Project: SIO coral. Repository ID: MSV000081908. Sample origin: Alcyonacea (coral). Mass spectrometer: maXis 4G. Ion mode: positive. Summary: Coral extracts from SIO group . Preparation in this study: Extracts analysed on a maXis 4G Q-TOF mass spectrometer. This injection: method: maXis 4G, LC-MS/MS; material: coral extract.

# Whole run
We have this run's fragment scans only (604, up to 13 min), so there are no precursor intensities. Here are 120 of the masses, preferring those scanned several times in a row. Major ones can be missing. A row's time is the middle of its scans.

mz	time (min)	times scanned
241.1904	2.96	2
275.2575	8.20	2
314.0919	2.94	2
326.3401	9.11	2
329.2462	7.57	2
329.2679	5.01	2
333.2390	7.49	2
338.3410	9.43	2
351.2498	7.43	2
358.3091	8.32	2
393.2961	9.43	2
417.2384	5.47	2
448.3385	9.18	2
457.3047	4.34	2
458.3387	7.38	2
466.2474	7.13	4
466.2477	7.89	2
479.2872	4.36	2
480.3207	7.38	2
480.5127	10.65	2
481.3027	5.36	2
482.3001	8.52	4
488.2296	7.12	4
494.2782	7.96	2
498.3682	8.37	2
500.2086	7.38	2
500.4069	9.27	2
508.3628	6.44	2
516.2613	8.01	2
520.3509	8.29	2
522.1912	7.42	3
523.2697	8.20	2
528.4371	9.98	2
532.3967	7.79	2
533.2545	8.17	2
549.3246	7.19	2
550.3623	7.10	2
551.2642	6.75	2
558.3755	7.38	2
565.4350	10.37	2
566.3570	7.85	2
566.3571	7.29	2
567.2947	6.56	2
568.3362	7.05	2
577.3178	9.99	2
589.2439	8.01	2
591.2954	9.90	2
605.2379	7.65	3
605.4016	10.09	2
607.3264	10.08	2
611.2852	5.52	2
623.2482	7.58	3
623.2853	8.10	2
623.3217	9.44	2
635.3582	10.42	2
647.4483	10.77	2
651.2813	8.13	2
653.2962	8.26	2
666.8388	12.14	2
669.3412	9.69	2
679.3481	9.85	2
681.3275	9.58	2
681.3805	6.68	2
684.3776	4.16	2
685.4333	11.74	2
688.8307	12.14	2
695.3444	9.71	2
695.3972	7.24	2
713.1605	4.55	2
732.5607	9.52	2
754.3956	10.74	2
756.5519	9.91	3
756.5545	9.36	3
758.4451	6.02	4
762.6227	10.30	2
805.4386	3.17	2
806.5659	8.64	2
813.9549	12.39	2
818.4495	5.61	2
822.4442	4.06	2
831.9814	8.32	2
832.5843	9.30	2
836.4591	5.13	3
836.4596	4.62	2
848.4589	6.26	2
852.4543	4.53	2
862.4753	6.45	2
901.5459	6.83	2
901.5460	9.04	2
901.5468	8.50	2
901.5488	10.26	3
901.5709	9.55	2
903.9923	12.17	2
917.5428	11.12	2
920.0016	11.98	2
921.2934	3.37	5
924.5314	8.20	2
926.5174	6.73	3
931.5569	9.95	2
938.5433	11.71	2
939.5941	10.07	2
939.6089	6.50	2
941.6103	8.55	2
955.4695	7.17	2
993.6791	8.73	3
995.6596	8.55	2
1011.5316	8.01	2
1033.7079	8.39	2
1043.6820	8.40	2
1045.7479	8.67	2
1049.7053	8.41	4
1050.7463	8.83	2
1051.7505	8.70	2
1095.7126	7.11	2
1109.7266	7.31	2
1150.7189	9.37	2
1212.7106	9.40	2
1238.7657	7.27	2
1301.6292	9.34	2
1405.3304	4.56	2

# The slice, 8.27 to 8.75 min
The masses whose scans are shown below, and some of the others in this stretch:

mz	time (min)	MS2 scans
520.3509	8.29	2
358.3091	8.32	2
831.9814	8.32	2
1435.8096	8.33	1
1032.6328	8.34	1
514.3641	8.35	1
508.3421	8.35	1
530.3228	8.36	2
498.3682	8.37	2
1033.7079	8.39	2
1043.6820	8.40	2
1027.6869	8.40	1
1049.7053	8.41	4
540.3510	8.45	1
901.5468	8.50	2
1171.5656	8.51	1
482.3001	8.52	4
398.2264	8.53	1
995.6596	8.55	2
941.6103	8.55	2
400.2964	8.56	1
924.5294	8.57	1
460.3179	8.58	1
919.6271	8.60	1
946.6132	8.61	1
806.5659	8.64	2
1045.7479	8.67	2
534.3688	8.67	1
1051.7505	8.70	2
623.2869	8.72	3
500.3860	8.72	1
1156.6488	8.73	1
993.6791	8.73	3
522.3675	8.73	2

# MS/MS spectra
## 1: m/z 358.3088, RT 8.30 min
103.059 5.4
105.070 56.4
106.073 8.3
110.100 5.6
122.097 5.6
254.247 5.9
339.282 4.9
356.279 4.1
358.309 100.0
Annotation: C24H40NO+; most likely C24H39NO as [M+H]+. No structure assigned. A better scan would help confirm this. Confidence 0.80.
Peaks:
105.070 = C8H9+
254.247 = C16H32NO+
358.309 = precursor

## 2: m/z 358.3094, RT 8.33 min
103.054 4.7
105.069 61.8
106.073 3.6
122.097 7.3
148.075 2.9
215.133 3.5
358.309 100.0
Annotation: C24H40NO+; most likely C24H39NO as [M+H]+. No structure assigned. Confidence 0.82.
Peaks:
103.054 = C8H7+
105.069 = C8H9+
122.097 = C8H12N+
148.075 = C9H10NO+
358.309 = precursor

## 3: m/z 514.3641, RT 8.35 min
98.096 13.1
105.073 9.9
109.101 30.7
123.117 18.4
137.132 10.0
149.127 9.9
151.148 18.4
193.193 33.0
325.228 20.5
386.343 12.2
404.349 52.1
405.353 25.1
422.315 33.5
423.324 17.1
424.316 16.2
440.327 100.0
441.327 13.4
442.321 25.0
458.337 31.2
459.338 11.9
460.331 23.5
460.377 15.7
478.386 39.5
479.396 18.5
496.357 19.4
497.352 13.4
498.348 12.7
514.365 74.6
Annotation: Neutral losses: HCl to 478.386, 3 H2O to 460.331. By mass alone: 151.148 C11H19+, 149.127 C6H17N2O2+, 137.132 C10H17+, 123.117 C9H15+, 109.101 C8H13+, 98.096 C6H12N+. No confident formula. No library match.

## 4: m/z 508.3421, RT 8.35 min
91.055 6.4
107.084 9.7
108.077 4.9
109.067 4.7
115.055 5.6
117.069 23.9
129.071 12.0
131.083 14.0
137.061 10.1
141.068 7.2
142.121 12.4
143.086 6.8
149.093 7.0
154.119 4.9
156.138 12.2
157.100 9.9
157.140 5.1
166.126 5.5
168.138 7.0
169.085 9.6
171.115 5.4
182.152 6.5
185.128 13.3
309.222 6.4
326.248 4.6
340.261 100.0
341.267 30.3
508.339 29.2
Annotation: By mass alone: 157.100 C12H13+, 156.138 C9H18NO+, 117.069 C9H9+, 91.055 C7H7+. No confident formula. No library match.

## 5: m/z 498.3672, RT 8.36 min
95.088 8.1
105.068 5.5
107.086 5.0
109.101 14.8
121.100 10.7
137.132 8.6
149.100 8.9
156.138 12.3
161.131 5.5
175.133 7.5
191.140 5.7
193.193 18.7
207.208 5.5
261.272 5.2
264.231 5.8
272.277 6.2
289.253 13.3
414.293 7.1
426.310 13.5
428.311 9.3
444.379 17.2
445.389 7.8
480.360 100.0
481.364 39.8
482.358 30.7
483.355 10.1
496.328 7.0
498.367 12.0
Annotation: By mass alone: 137.132 C10H17+, 121.100 C9H13+, 109.101 C8H13+, 107.086 C8H11+. No confident formula. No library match.

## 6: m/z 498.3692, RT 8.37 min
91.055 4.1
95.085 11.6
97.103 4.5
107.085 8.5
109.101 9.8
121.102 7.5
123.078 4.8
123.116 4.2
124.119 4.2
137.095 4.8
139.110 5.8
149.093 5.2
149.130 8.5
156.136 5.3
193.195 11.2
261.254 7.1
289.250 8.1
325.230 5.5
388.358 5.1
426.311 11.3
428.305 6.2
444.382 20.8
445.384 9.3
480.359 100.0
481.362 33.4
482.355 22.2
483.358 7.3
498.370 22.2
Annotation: Neutral losses: H2O to 480.359. By mass alone: 109.101 C8H13+, 107.085 C8H11+, 95.085 C7H11+. Tentative formulas, best first: C30H48N3O3+, score 0.21. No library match.

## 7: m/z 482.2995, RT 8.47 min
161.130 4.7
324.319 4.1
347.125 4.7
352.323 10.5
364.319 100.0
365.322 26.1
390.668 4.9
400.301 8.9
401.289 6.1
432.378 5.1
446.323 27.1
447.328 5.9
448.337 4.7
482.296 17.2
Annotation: C25H46ClNNaO4+; most likely C25H46ClNO4 as [M+Na]+. No structure assigned. Confidence 0.76.
Peaks:
446.323 = C25H45NNaO4+ loss of HCl
482.296 = precursor
Possible structures for C25H46ClNO4 [M+Na]+ (probability):
CCCCCCCCC(Cl)CCCCC=CCCC(=O)N(C)C(COC)COC(C)=O (in silico), p=16%
CCCCCCC(Cl)CCCCCCC=CCCC(=O)N(C)C(COC)COC(C)=O (in silico), p=3%
something else, p=81%

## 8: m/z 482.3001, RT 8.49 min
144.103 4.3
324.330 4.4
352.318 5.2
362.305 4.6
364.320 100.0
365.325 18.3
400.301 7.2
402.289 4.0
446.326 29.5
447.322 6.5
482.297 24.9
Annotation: C25H46ClNNaO4+; most likely C25H46ClNO4 as [M+Na]+. No structure assigned. Confidence 0.77.
Peaks:
362.305 = C23H40NO2+
364.320 = C23H42NO2+
402.289 = C24H42ClNNa+ loss of CH4O4
482.297 = precursor
Possible structures for C25H46ClNO4 [M+Na]+ (probability):
CCCCCCCCC(Cl)CCCCC=CCCC(=O)N(C)C(COC)COC(C)=O (in silico), p=16%
CCCCCCC(Cl)CCCCCCC=CCCC(=O)N(C)C(COC)COC(C)=O (in silico), p=3%
something else, p=81%

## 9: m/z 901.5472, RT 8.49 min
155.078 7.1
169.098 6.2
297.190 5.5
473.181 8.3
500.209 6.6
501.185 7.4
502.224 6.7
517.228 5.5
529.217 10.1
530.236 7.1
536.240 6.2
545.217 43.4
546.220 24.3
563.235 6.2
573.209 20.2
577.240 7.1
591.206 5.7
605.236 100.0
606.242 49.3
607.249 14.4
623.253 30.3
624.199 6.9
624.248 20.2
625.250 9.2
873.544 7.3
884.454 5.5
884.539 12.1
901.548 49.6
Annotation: C55H73N4O7+; most likely C55H72N4O7 as [M+H]+. No structure assigned. Confidence 0.78. Likely class: Tetrapyrroles and derivatives.
Peaks:
473.181 = C26H25N4O5+
529.217 = C30H31N3O6+•
545.217 = C33H29N4O4+
546.220 = C30H32N3O7+
573.209 = C34H29N4O5+
577.240 = C34H33N4O5+
605.236 = C35H33N4O6+
884.539 = C55H72N4O6+•
901.548 = precursor
Possible structures for C55H72N4O7 [M+H]+ (probability):
C=Cc1c(C)c2cc3nc(c4c5[nH]c(cc6nc(cc1[nH]2)C(C=O)=C6CC)c(C)c5C(=O)C4(O)C(=O)OC)C(CCC(=O)OCC=C(C)CCCC(C)CCCC(C)CCCC(C)C)C3C, p=31%
something else, p=69%

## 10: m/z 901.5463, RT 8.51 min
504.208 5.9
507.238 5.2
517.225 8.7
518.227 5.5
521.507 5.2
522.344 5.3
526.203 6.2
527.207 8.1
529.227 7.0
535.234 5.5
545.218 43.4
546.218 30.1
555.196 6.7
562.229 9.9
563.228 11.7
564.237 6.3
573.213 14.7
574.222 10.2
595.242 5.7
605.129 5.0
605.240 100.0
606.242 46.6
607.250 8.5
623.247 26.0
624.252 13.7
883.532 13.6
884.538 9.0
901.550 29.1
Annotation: C55H73N4O7+; most likely C55H72N4O7 as [M+H]+. No structure assigned. Confidence 0.79. Likely class: Tetrapyrroles and derivatives.
Peaks:
518.227 = C29H32N3O6+
535.234 = C32H31N4O4+
545.218 = C33H29N4O4+
562.229 = C34H32N3O5+
563.228 = C33H31N4O5+
564.237 = C35H34NO6+
573.213 = C34H29N4O5+
574.222 = C36H32NO6+
595.242 = C35H35N2O7+
605.240 = C35H33N4O6+
607.250 = C35H35N4O6+
623.247 = C35H35N4O7+
883.532 = C55H71N4O6+ loss of H2O
901.550 = precursor
Possible structures for C55H72N4O7 [M+H]+ (probability):
C=Cc1c(C)c2cc3nc(c4c5[nH]c(cc6nc(cc1[nH]2)C(C=O)=C6CC)c(C)c5C(=O)C4(O)C(=O)OC)C(CCC(=O)OCC=C(C)CCCC(C)CCCC(C)CCCC(C)C)C3C, p=31%
something else, p=69%

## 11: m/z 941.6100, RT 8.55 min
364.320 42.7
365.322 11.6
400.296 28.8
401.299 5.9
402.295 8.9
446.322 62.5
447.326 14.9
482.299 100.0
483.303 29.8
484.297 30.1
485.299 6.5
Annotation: Comes out with scan 7, and the two masses fit one molecule, C25H46ClNO4, as [M+Na]+ there and [2M+Na]+ here. So this ion is probably C50H92Cl2N2NaO8+.
Peaks:
364.320 = C23H42NO2+
402.295 = C23H41NNaO3+
446.322 = C25H45NNaO4+

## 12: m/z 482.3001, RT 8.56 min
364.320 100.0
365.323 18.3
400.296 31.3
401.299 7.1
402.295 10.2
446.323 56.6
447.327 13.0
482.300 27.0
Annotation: C25H46ClNNaO4+; most likely C25H46ClNO4 as [M+Na]+. No structure assigned. Confidence 0.78.
Peaks:
364.320 = C23H42NO2+
402.295 = C23H41NNaO3+ loss of C2H5ClO
446.323 = C25H45NNaO4+ loss of HCl
482.300 = precursor
Possible structures for C25H46ClNO4 [M+Na]+ (probability):
CCCCCCCCC(Cl)CCCCC=CCCC(=O)N(C)C(COC)COC(C)=O (in silico), p=16%
CCCCCCC(Cl)CCCCCCC=CCCC(=O)N(C)C(COC)COC(C)=O (in silico), p=3%
something else, p=81%

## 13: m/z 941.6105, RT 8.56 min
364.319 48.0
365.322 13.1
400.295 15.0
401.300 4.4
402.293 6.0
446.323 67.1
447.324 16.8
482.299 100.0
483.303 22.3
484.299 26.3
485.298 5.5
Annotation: Comes out with scan 7, and the two masses fit one molecule, C25H46ClNO4, as [M+Na]+ there and [2M+Na]+ here. That would make the ion C50H92Cl2N2NaO8+.
Peaks:
446.323 = C25H45NNaO4+

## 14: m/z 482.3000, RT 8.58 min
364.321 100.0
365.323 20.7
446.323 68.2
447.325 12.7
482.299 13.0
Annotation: C25H46ClNNaO4+; most likely C25H46ClNO4 as [M+Na]+. No structure assigned. Confidence 0.78.
Peaks:
364.321 = C23H42NO2+
446.323 = C25H45NNaO4+ loss of HCl
482.299 = precursor
Possible structures for C25H46ClNO4 [M+Na]+ (probability):
CCCCCCCCC(Cl)CCCCC=CCCC(=O)N(C)C(COC)COC(C)=O (in silico), p=16%
CCCCCCC(Cl)CCCCCCC=CCCC(=O)N(C)C(COC)COC(C)=O (in silico), p=3%
something else, p=81%

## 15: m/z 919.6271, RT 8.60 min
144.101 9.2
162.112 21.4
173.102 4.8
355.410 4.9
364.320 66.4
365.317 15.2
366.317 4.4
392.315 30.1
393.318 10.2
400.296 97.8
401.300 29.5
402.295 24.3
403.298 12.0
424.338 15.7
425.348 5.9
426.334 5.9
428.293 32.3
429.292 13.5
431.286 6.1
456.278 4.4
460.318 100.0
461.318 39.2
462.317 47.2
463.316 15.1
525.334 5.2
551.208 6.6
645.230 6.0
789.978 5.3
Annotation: Appears at about the same time as scan 7, and together they fit one molecule, C25H46ClNO4, as [M+Na]+ there and [2M+H]+ here. That would make the ion C50H93Cl2N2O8+.
Peaks:
144.101 = C7H14NO2+
162.112 = C7H16NO3+
364.320 = C23H42NO2+
365.317 = C22H41N2O2+
392.315 = C24H42NO3+
400.296 = C23H43ClNO2+
426.334 = C28H44NO2+
429.292 = C28H42ClO+
456.278 = C26H44Cl2NO+

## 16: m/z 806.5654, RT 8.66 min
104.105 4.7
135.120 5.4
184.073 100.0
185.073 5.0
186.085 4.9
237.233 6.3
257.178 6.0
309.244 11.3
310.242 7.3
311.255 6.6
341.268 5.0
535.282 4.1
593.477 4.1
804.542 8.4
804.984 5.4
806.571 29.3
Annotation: Level 3: PC 38:6 | C46H80NO8P | [M+H]+. Sum composition; the individual chains are not resolved.
Peaks:
184.073 = C5H15NO4P+
309.244 = C22H31N+•
311.255 = C19H35O3+
341.268 = C20H37O4+
535.282 = C29H44O7P+
806.571 = precursor

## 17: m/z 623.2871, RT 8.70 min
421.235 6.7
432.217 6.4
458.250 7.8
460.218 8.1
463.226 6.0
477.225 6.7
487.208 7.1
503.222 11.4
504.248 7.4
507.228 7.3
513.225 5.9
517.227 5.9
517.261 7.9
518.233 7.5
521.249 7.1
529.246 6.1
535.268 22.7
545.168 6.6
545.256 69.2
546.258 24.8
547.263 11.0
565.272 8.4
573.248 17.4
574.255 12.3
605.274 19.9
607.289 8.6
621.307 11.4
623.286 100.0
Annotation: C36H39N4O6+; most likely C36H38N4O6 as [M+H]+. No structure assigned. Confidence 0.89. Likely class: Tetrapyrroles and derivatives. A better scan would help confirm this.
Peaks:
432.217 = C27H30NO4+
463.226 = C32H31O3+
487.208 = C30H31O6+
504.248 = C29H34N3O5+
507.228 = C32H31N2O4+
517.261 = C35H35NO3+•
518.233 = C34H32NO4+
521.249 = C29H35N3O6+•
529.246 = C35H33N2O3+ loss of CH6N2O3
535.268 = C33H35N4O3+ loss of C3H4O3
573.248 = C35H33N4O4+
574.255 = C35H34N4O4+•
605.274 = C36H37N4O5+ loss of H2O
623.286 = precursor

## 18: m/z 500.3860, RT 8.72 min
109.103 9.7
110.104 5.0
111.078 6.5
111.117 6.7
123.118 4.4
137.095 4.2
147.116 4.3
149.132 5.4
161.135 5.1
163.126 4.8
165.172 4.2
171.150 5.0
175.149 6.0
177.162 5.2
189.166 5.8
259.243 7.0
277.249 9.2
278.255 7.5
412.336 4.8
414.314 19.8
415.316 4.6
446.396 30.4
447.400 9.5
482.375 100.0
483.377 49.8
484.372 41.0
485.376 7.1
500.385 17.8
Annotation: Neutral losses: H2O to 482.375. By mass alone: 149.132 C11H17+, 111.117 C8H15+. No confident formula. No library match.

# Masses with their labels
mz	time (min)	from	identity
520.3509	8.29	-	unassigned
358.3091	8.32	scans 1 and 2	probably C24H39NO [M+H]+
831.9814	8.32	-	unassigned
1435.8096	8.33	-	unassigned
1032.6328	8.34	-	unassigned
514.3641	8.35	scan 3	unassigned
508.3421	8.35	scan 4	unassigned
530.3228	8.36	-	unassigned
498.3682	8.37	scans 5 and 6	unassigned
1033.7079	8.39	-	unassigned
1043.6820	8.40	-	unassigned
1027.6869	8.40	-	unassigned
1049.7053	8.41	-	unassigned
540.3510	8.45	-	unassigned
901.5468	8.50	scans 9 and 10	probably C55H72N4O7 [M+H]+
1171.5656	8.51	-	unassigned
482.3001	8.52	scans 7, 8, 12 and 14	probably C25H46ClNO4 [M+Na]+
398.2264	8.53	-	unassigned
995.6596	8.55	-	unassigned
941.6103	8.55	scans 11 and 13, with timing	probably [2M+Na]+ of the molecule that gives 482.3001 (C25H46ClNO4)
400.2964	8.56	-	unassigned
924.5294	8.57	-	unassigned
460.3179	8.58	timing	probably [M+H]+ of the molecule that gives 482.3001 (C25H46ClNO4)
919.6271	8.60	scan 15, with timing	probably [2M+H]+ of the molecule that gives 482.3001 (C25H46ClNO4)
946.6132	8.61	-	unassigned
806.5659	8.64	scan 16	PC 38:6, C46H80NO8P [M+H]+
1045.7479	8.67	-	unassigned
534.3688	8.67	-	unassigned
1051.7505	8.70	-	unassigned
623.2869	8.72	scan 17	probably C36H38N4O6 [M+H]+
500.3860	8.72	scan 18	unassigned
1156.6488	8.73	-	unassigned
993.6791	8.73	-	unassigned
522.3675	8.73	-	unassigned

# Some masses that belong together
- At 8.52 min, 4 masses probably come from one molecule, C25H46ClNO4: 482.3001 [M+Na]+, 460.3179 [M+H]+, 919.6271 [2M+H]+ and 941.6103 [2M+Na]+.